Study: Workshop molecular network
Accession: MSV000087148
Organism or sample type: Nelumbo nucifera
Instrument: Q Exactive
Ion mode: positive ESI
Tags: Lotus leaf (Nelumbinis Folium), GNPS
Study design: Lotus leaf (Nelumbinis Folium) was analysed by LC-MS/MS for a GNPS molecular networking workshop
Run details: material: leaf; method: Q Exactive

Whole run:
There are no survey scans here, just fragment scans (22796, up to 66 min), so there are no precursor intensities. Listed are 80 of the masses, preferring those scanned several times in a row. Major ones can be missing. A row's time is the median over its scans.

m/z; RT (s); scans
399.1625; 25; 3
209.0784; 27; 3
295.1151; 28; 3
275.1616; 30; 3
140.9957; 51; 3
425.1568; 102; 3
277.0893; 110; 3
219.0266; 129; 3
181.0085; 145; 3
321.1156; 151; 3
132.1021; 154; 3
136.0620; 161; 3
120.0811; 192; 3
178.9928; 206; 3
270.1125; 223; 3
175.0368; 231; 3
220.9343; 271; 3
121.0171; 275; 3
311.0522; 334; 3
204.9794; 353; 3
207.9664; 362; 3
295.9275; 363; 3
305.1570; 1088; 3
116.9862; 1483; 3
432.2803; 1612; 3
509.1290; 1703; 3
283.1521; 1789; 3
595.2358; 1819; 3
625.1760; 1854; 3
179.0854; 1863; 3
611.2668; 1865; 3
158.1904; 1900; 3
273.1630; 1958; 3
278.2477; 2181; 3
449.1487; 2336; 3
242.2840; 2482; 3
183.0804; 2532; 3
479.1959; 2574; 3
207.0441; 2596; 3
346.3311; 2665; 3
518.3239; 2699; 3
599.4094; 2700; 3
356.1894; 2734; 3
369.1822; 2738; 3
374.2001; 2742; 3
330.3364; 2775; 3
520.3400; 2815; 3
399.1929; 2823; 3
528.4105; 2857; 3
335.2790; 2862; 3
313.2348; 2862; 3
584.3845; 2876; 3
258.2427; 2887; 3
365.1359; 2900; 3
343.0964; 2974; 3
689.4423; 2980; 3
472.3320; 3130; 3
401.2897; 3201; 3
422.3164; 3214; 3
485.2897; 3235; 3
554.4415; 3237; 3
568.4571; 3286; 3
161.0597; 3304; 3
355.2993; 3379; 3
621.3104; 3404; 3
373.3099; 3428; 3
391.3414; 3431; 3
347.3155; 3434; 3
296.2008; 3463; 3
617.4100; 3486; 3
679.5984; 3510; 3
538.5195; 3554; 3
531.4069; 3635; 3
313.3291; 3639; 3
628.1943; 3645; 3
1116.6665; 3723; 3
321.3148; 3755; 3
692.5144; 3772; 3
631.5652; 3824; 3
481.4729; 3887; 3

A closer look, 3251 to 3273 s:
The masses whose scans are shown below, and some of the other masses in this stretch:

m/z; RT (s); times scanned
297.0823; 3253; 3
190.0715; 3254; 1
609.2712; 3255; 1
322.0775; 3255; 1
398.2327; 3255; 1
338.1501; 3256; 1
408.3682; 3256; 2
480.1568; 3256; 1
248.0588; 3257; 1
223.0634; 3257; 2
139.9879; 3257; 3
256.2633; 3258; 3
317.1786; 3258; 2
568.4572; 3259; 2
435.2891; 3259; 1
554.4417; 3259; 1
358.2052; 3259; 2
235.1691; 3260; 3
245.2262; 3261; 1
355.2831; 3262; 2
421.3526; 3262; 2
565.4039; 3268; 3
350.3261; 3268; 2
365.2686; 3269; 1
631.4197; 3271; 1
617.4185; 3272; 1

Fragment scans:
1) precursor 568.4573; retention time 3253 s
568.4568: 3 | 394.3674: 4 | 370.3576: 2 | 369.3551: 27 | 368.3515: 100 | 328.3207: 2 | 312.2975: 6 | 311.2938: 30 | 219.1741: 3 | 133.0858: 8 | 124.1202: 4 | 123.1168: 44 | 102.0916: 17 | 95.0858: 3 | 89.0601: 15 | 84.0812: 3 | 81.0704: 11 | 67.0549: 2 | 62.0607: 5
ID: Likely formula C33H61NO6 ([M+H]+, ion C33H62NO6+).
Chance of each structure for C33H61NO6 [M+H]+: CCCCCCCCCCCCCCCCCC(=O)OCCN1C(C)(C)CC(OC(=O)CCC(=O)O)CC1(C)C (in silico) 0.21 | something else 0.79
Peak formulas, by exact mass: 62.0607 = C2H8NO+ | 81.0704 = C6H9+ | 102.0916 = C5H12NO+ | 123.1168 = C9H15+ | 368.3515 = C23H46NO2+ | 394.3674 = C25H48NO2+ | 568.4568 = C33H62NO6+ (precursor)

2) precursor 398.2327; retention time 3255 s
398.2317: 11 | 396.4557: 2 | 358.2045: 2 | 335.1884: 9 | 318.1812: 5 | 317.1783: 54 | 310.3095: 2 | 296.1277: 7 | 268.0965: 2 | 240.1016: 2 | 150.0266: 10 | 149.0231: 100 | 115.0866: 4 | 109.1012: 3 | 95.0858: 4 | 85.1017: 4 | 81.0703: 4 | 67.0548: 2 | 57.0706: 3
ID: Likely formula C24H31NO4 ([M+H]+, ion C24H32NO4+).
Chance of each structure for C24H31NO4 [M+H]+: Diethylamino hydroxybenzoyl hexyl benzoate, CCCCCCOC(=O)c1ccccc1C(=O)c1ccc(N(CC)CC)cc1O 0.12 | something else 0.88
Peak formulas, by exact mass: 81.0703 = C6H9+ | 85.1017 = C6H13+ | 95.0858 = C7H11+ | 149.0231 = C8H5O3+ | 296.1277 = C18H18NO3+ | 317.1783 = C22H23NO+• | 398.2317 = C24H32NO4+ (precursor)

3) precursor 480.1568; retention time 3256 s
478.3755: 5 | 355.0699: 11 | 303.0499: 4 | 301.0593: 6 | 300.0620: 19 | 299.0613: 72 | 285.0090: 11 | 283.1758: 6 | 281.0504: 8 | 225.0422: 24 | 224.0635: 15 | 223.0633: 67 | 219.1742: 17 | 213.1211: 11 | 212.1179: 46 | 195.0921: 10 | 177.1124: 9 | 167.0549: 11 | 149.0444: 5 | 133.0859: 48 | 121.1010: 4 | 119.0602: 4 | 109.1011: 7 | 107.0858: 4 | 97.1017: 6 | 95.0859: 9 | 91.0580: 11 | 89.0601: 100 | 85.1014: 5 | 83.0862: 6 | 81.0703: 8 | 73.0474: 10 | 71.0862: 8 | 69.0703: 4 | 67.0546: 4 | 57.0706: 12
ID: Likely siloxane background ion.

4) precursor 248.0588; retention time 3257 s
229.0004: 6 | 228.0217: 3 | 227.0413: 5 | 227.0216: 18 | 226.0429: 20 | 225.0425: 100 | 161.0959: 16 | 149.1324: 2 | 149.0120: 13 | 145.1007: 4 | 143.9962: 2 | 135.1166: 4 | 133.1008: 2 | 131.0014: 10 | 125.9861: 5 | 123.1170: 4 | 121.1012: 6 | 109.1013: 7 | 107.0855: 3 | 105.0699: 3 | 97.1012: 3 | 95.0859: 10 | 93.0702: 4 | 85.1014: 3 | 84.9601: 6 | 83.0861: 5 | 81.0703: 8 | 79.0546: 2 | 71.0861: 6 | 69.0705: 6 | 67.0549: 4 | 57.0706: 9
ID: By mass alone: 109.1013 C8H13+, 95.0859 C7H11+, 81.0703 C6H9+.

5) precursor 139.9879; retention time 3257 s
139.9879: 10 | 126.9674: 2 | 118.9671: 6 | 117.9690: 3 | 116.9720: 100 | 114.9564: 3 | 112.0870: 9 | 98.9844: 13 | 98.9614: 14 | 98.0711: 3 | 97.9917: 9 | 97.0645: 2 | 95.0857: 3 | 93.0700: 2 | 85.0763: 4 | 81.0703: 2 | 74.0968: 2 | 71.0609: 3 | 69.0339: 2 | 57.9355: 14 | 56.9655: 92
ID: Likely inorganic or metal-containing ion.

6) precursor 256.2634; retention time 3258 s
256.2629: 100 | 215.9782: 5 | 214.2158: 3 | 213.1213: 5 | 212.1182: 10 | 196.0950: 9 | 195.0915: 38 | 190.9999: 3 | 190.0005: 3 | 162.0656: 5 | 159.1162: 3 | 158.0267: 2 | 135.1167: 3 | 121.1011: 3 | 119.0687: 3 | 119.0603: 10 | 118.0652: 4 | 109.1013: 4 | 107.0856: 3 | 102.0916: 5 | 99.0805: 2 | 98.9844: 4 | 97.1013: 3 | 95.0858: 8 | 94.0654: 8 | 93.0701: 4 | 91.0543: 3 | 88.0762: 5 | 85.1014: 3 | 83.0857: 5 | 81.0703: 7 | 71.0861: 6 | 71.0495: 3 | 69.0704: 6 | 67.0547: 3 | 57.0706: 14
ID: Ion formula C16H34NO+; adduct and structure open.

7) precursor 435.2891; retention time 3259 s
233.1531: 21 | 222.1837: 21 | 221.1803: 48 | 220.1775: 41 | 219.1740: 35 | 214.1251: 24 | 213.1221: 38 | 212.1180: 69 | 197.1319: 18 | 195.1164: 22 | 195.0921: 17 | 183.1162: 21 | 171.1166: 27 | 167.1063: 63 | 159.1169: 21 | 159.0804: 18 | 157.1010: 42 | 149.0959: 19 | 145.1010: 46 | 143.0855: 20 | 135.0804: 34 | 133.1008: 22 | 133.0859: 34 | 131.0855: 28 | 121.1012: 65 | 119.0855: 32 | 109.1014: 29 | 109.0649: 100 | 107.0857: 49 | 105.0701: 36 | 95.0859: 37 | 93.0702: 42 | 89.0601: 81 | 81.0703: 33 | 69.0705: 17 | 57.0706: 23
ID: By mass alone: 171.1166 C13H15+, 159.1169 C12H15+, 157.1010 C12H13+, 149.0959 C10H13O+, 145.1010 C11H13+, 143.0855 C11H11+, 135.0804 C9H11O+, 133.0859 C6H13O3+, 131.0855 C10H11+, 121.1012 C9H13+, 119.0855 C9H11+, 109.1014 C8H13+, 109.0649 C7H9O+, 107.0857 C8H11+, 105.0701 C8H9+, 95.0859 C7H11+, 93.0702 C7H9+, 89.0601 C4H9O2+, 81.0703 C6H9+. Commonly read as 133.0859 (polyethylene glycol unit), 89.0601 (polyethylene glycol unit), though other structures fit.

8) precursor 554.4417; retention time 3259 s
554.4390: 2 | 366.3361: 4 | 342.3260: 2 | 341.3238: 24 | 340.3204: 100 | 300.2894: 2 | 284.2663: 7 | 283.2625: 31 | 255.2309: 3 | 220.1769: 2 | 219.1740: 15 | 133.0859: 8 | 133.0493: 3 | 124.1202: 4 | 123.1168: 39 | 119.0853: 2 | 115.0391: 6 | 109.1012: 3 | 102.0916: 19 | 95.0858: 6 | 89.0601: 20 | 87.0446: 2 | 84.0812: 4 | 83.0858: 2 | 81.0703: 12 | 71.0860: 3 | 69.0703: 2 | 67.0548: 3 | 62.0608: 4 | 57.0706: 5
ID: Ion formula C32H60NO6+; adduct and structure open. Likely class: Fatty Acyls.
Peak formulas, by exact mass: 57.0706 = C4H9+ | 62.0608 = C2H8NO+ | 81.0703 = C6H9+ | 95.0858 = C7H11+ | 102.0916 = C5H12NO+ | 115.0391 = C5H7O3+ | 123.1168 = C9H15+ | 219.1740 = C15H23O+ | 283.2625 = C18H35O2+ | 340.3204 = C21H42NO2+ | 554.4390 = C32H60NO6+ (precursor)

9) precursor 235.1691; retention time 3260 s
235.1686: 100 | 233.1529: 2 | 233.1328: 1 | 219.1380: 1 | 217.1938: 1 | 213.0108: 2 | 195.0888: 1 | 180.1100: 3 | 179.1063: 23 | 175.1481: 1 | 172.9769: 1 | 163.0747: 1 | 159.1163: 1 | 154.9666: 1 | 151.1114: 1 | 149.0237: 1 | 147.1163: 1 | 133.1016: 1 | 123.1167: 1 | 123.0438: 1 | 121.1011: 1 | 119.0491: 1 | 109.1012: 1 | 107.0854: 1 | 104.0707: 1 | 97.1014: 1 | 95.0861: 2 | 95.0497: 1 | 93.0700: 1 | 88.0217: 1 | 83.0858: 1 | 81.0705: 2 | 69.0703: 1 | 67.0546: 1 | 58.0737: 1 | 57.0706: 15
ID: Tentatively 3,5-Ditert-butyl-4-hydroxybenzaldehyde, CC(C)(C)c1cc(C=O)cc(C(C)(C)C)c1O or a related isomer (C15H22O2, [M+H]+).
Chance of each structure for C15H22O2 [M+H]+: 3,5-Ditert-butyl-4-hydroxybenzaldehyde, CC(C)(C)c1cc(C=O)cc(C(C)(C)C)c1O 0.41 | 3,5-Di-tert-butylsalicylaldehyde, CC(C)(C)c1cc(C=O)c(O)c(C(C)(C)C)c1 0.06 | something else 0.53
Peak formulas, by exact mass: 57.0706 = C4H9+ | 81.0705 = C6H9+ | 95.0861 = C7H11+ | 107.0854 = C8H11+ | 109.1012 = C8H13+ | 119.0491 = C8H7O+ | 121.1011 = C9H13+ | 159.1163 = C12H15+ | 179.1063 = C11H15O2+ | 235.1686 = C15H23O2+ (precursor)

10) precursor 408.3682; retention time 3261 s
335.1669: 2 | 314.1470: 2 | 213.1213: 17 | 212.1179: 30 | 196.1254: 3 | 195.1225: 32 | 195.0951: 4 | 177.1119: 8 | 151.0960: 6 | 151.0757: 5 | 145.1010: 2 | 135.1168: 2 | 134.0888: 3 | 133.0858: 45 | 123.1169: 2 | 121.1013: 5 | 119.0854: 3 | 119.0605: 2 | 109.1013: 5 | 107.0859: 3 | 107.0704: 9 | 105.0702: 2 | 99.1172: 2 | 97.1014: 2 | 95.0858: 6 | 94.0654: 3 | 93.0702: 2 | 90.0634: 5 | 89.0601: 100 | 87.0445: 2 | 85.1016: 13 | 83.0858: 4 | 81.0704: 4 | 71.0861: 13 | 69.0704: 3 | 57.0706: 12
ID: Best ion formula, uncertain: C22H50NO5+. The call may need more than this one scan.
Chance of each structure for C22H46O5 [M+NH4]+: 2-[2-[2-(2-tetradecoxyethoxy)ethoxy]ethoxy]ethanol, CCCCCCCCCCCCCCOCCOCCOCCOCCO 0.30 | something else 0.70
Peak formulas, by exact mass: 57.0706 = C4H9+ | 71.0861 = C5H11+ | 81.0704 = C6H9+ | 83.0858 = C6H11+ | 85.1016 = C6H13+ | 95.0858 = C7H11+ | 107.0704 = C4H11O3+ | 109.1013 = C8H13+ | 121.1013 = C9H13+ | 151.0960 = C6H15O4+ | 195.1225 = C8H19O5+

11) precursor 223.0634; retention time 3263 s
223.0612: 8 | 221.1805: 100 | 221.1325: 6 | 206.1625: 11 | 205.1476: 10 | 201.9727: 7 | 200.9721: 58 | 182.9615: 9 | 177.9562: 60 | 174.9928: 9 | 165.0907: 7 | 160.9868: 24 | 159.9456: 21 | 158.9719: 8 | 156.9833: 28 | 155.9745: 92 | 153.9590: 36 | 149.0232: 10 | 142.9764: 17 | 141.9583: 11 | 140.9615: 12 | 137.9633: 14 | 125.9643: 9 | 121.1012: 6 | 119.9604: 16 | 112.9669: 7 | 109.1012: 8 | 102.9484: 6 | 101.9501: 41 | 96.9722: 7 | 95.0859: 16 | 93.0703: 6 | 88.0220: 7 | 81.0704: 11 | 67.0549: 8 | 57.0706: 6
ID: Probably not a sample metabolite as such: iron adduct ion, FeC8H18NONa+.

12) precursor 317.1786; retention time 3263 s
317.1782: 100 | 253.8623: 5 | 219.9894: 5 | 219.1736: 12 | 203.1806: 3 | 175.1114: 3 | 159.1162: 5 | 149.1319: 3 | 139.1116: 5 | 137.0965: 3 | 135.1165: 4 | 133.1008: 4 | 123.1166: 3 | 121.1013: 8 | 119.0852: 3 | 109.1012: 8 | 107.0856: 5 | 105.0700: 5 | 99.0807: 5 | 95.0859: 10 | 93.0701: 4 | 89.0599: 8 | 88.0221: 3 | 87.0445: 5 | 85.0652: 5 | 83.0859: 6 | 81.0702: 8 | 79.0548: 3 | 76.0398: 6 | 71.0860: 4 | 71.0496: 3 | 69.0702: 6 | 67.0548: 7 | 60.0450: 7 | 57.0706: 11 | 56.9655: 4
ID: By mass alone: 139.1116 C9H15O+, 137.0965 C9H13O+, 135.1165 C10H15+, 123.1166 C9H15+, 121.1013 C9H13+, 119.0852 C9H11+, 109.1012 C8H13+, 107.0856 C8H11+, 105.0700 C8H9+, 99.0807 C6H11O+, 95.0859 C7H11+, 93.0701 C7H9+, 89.0599 C4H9O2+, 87.0445 C4H7O2+, 85.0652 C5H9O+, 83.0859 C6H11+, 81.0702 C6H9+, 79.0548 C6H7+, 76.0398 C2H6NO2+, 71.0860 C5H11+, 71.0496 C4H7O+, 69.0702 C5H9+, 67.0548 C5H7+. Commonly read as 89.0599 (polyethylene glycol unit), though other structures fit.

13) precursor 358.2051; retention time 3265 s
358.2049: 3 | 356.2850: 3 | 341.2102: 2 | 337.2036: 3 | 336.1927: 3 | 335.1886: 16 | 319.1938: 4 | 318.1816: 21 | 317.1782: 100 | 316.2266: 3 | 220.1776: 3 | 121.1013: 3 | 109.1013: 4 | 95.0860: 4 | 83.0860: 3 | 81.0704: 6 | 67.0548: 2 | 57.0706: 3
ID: Formula candidates: C18H32NO4S+ 0.12. By mass alone: 81.0704 C6H9+.

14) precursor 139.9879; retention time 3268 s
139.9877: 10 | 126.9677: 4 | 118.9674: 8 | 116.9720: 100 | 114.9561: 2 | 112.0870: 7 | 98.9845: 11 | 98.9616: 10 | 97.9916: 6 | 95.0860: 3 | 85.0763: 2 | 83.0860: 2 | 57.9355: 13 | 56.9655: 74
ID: Likely inorganic or metal-containing ion.

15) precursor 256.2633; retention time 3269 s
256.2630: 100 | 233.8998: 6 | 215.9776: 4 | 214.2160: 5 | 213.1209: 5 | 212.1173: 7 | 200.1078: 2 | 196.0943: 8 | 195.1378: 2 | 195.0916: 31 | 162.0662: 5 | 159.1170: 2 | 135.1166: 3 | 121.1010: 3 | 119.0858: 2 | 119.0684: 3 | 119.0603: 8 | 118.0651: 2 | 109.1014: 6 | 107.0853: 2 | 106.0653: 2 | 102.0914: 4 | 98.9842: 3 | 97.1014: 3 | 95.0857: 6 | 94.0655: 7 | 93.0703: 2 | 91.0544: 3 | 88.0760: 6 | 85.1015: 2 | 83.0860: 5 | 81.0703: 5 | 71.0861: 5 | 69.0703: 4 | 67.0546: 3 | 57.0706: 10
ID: Ion formula C16H34NO+; adduct and structure open.

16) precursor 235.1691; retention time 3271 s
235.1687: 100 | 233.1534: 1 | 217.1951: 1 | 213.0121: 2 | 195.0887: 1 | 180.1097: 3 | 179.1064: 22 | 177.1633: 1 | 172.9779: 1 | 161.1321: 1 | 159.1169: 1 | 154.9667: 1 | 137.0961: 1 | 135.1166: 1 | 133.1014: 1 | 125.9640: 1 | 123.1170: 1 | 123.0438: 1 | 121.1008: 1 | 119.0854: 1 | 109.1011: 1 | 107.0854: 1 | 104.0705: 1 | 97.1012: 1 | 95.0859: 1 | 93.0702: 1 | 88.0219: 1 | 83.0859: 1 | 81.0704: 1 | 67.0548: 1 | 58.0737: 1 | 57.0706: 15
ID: Tentatively 3,5-Ditert-butyl-4-hydroxybenzaldehyde, CC(C)(C)c1cc(C=O)cc(C(C)(C)C)c1O or a related isomer (C15H22O2, [M+H]+).
Chance of each structure for C15H22O2 [M+H]+: 3,5-Ditert-butyl-4-hydroxybenzaldehyde, CC(C)(C)c1cc(C=O)cc(C(C)(C)C)c1O 0.42 | 3,5-Di-tert-butylsalicylaldehyde, CC(C)(C)c1cc(C=O)c(O)c(C(C)(C)C)c1 0.06 | something else 0.52
Peak formulas, by exact mass: 57.0706 = C4H9+ | 81.0704 = C6H9+ | 95.0859 = C7H11+ | 107.0854 = C8H11+ | 109.1011 = C8H13+ | 121.1008 = C9H13+ | 135.1166 = C10H15+ | 179.1064 = C11H15O2+ | 235.1687 = C15H23O2+ (precursor)

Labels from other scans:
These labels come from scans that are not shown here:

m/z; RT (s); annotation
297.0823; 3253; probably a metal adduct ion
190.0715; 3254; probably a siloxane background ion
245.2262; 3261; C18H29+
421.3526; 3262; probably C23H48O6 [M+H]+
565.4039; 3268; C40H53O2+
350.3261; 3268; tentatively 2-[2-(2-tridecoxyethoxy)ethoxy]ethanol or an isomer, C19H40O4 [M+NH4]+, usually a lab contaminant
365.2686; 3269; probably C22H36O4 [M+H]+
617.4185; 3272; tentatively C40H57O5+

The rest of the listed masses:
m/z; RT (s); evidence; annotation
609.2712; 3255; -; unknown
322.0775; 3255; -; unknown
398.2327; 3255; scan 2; probably C24H31NO4 [M+H]+
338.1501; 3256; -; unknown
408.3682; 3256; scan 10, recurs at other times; tentatively C22H50NO5+ (perhaps background, or a peak's tail)
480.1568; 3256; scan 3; probably a siloxane background ion
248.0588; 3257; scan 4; unknown
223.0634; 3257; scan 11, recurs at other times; probably an iron adduct ion (perhaps background, or a peak's tail)
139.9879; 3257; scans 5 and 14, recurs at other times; probably an inorganic or metal-containing ion (perhaps background, or a peak's tail)
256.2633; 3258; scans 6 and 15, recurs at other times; probably C16H34NO+ (perhaps background, or a peak's tail)
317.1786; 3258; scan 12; unknown
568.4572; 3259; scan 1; probably C33H61NO6 [M+H]+
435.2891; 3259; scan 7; unknown
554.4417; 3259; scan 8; C32H60NO6+
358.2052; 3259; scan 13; unknown
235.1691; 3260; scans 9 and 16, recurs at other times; tentatively 3,5-Ditert-butyl-4-hydroxybenzaldehyde or an isomer, C15H22O2 [M+H]+, usually a lab contaminant (perhaps background, or a peak's tail)
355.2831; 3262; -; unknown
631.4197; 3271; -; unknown